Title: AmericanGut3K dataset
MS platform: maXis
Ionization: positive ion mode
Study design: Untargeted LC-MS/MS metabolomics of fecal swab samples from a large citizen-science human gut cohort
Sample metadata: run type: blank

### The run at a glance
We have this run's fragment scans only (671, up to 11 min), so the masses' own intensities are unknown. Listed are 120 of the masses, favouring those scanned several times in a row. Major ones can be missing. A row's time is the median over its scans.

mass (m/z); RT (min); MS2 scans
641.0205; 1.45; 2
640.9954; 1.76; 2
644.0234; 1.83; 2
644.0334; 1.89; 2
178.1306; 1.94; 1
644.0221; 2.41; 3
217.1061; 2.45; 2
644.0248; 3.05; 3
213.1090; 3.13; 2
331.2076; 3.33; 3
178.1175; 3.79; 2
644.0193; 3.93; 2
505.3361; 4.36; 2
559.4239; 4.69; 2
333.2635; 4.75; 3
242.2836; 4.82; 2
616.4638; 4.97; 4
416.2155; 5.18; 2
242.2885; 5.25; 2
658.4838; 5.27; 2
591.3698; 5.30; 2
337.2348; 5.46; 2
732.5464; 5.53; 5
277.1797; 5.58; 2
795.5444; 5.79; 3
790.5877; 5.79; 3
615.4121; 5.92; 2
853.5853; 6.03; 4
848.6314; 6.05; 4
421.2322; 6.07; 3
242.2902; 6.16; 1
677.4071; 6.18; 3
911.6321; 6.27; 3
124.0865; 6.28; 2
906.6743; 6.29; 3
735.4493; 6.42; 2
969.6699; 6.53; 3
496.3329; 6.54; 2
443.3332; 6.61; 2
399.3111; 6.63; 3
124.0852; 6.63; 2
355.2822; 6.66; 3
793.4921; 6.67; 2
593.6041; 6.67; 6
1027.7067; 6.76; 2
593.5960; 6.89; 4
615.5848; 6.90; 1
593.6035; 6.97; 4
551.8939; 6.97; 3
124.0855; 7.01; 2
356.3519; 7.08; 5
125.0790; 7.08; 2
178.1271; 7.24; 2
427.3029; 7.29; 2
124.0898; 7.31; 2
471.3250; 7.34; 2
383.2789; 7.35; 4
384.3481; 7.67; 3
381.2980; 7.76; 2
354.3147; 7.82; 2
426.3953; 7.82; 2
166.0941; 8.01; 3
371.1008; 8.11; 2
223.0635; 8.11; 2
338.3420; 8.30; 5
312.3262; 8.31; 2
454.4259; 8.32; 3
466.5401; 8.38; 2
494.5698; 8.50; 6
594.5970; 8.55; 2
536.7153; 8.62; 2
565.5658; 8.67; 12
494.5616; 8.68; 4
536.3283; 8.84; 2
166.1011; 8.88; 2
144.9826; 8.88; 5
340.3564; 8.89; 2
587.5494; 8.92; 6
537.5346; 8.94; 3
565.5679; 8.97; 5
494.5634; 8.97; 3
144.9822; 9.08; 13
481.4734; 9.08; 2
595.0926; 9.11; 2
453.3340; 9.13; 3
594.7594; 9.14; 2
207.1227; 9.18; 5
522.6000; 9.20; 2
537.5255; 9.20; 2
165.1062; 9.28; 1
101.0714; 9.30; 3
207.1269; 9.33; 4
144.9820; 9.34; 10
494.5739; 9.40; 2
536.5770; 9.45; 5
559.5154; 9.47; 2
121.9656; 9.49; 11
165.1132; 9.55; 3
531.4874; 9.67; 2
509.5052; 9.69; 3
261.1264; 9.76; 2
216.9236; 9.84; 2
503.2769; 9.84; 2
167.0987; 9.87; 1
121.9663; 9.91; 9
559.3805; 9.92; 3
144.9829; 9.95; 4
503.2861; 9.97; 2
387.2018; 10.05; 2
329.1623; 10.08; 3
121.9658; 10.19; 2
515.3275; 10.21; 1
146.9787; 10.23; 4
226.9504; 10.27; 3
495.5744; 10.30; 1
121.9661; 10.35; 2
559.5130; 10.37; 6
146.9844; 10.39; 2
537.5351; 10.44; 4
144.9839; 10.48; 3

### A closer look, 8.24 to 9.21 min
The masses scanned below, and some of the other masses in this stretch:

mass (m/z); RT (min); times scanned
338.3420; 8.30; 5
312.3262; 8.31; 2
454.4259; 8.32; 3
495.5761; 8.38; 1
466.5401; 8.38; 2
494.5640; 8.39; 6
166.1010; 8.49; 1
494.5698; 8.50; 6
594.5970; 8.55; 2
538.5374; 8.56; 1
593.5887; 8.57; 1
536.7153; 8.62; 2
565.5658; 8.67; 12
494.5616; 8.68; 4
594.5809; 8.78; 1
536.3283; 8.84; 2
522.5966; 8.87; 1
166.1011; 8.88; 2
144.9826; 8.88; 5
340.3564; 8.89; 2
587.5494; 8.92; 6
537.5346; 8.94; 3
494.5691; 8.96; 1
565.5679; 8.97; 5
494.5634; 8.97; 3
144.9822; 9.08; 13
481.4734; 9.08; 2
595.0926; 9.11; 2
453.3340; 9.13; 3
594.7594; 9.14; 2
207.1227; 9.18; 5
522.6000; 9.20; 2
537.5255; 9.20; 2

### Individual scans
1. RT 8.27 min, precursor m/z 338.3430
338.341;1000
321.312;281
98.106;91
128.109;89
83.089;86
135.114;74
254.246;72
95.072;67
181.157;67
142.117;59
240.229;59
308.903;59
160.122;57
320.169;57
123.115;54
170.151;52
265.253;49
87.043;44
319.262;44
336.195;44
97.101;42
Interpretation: Ion formula C22H44NO+; adduct and structure open. This scan alone may not settle the call.

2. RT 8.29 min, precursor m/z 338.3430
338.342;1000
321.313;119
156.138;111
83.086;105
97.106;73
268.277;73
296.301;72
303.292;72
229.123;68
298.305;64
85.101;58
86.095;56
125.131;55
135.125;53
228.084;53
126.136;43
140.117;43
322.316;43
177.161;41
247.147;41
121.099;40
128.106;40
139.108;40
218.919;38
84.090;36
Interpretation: Ion formula probably C22H44NO+.

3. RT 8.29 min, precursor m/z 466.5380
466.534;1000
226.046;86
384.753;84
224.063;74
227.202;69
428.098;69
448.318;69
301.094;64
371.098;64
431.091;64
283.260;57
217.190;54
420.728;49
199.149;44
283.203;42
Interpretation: Ion formula probably C32H68N+. This scan alone may not settle the call.

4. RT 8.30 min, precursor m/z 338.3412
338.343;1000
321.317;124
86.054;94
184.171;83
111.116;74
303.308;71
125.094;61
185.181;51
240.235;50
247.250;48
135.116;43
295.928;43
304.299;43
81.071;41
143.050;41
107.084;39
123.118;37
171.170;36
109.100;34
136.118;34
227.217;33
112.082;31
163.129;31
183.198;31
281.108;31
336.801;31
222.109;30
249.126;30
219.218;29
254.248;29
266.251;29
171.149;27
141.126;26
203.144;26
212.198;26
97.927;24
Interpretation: Ion formula C22H44NO+; adduct and structure open. This scan alone may not settle the call.

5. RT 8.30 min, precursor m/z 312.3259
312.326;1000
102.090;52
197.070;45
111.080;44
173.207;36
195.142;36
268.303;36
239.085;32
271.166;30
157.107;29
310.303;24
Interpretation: Ion formula probably C20H42NO+.

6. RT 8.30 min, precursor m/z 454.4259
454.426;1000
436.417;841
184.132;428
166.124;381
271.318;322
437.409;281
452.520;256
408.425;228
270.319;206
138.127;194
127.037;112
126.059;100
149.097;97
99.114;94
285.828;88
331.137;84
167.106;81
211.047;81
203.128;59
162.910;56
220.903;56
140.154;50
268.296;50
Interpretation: Ion formula C28H56NO3+; adduct and structure open. This scan alone may not settle the call.

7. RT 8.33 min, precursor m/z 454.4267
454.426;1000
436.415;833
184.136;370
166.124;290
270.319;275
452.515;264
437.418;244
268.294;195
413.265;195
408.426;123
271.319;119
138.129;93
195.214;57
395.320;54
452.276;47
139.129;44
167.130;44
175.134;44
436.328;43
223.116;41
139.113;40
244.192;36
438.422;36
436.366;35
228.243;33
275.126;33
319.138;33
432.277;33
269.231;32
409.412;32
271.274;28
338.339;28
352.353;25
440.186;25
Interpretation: Ion formula C28H56NO3+; adduct and structure open. This scan alone may not settle the call.

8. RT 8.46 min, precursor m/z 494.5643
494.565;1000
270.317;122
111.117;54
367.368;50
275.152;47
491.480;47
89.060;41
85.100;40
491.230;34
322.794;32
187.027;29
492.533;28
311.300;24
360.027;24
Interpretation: Ion formula probably C34H72N+.

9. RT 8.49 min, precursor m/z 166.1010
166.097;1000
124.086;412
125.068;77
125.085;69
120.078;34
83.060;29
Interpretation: No confident formula. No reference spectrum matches.

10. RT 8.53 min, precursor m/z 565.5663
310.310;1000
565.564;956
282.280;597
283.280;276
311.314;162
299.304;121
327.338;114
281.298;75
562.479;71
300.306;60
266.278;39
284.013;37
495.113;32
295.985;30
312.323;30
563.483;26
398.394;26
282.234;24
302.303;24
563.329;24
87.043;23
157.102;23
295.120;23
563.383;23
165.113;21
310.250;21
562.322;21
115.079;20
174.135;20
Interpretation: Tentatively N-[2-(hexadecanoylamino)ethyl]octadecanamide, CCCCCCCCCCCCCCCCCC(=O)NCCNC(=O)CCCCCCCCCCCCCCC or a related isomer (C36H72N2O2, [M+H]+). This scan alone may not settle the call.
Peak formulas, by exact mass: 565.564: C36H73N2O2+ precursor; 327.338: C20H43N2O+; 310.310: C20H40NO+; 299.304: C18H39N2O+; 282.280: C18H36NO+

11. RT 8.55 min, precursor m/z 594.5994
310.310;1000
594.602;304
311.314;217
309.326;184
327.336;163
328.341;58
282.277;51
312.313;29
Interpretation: Ion formula probably C38H77N2O2+. The selected precursor is its M+1 isotope peak.

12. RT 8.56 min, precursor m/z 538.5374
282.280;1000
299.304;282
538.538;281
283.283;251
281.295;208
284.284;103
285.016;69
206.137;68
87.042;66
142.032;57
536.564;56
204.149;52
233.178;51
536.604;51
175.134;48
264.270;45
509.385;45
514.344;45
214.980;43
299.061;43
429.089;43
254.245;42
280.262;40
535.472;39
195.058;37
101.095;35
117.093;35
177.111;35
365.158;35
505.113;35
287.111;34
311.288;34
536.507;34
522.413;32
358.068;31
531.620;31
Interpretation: Ion formula probably C34H69N2O2+. The selected precursor is its M+1 isotope peak.

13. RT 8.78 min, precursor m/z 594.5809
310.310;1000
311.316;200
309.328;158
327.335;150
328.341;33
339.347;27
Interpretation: Ranked ion formulas (unconfirmed): C38H76NO3+ 0.62. If right, neutral C38H75NO3, [M+H]+. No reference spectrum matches.

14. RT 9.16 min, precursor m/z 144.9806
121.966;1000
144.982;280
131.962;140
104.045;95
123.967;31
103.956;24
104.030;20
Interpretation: Likely inorganic or metal-containing ion.

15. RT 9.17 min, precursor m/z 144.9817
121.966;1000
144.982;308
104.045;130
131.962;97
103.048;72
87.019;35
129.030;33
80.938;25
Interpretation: Likely inorganic or metal-containing ion.

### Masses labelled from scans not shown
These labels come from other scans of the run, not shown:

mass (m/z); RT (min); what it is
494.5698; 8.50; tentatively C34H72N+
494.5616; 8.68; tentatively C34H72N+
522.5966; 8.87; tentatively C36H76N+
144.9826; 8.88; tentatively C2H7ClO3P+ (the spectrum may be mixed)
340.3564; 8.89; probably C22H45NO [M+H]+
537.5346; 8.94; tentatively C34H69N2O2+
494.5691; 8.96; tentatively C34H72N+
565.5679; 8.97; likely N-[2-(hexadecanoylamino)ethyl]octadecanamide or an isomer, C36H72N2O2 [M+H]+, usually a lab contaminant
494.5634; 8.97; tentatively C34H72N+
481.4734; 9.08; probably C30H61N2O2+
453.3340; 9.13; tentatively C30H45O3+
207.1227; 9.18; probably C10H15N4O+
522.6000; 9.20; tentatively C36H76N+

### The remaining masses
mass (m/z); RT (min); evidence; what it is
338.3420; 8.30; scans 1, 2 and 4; probably C22H44NO+
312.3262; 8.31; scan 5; tentatively C20H42NO+
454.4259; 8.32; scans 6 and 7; probably C28H56NO3+
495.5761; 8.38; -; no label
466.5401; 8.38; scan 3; tentatively C32H68N+
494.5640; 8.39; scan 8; tentatively C34H72N+
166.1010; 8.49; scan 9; no label
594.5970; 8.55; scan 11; perhaps an isotope peak of C38H77N2O2+
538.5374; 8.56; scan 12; perhaps an isotope peak of C34H69N2O2+
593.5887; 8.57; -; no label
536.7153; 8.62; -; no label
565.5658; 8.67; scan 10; tentatively N-[2-(hexadecanoylamino)ethyl]octadecanamide or an isomer, C36H72N2O2 [M+H]+, usually a lab contaminant
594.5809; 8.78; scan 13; no label
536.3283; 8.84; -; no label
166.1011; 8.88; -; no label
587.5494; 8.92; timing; probably [M+Na]+ of the molecule that gives 565.5679 (likely N-[2-(hexadecanoylamino)ethyl]octadecanamide or an isomer), usually a lab contaminant
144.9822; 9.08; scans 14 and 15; probably an inorganic or metal-containing ion
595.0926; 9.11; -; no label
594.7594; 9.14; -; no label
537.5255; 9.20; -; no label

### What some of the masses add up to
- At 8.97 min, 2 masses probably come from one molecule, likely N-[2-(hexadecanoylamino)ethyl]octadecanamide or an isomer (C36H72N2O2), usually a lab contaminant: 565.5679 [M+H]+ and 587.5494 [M+Na]+.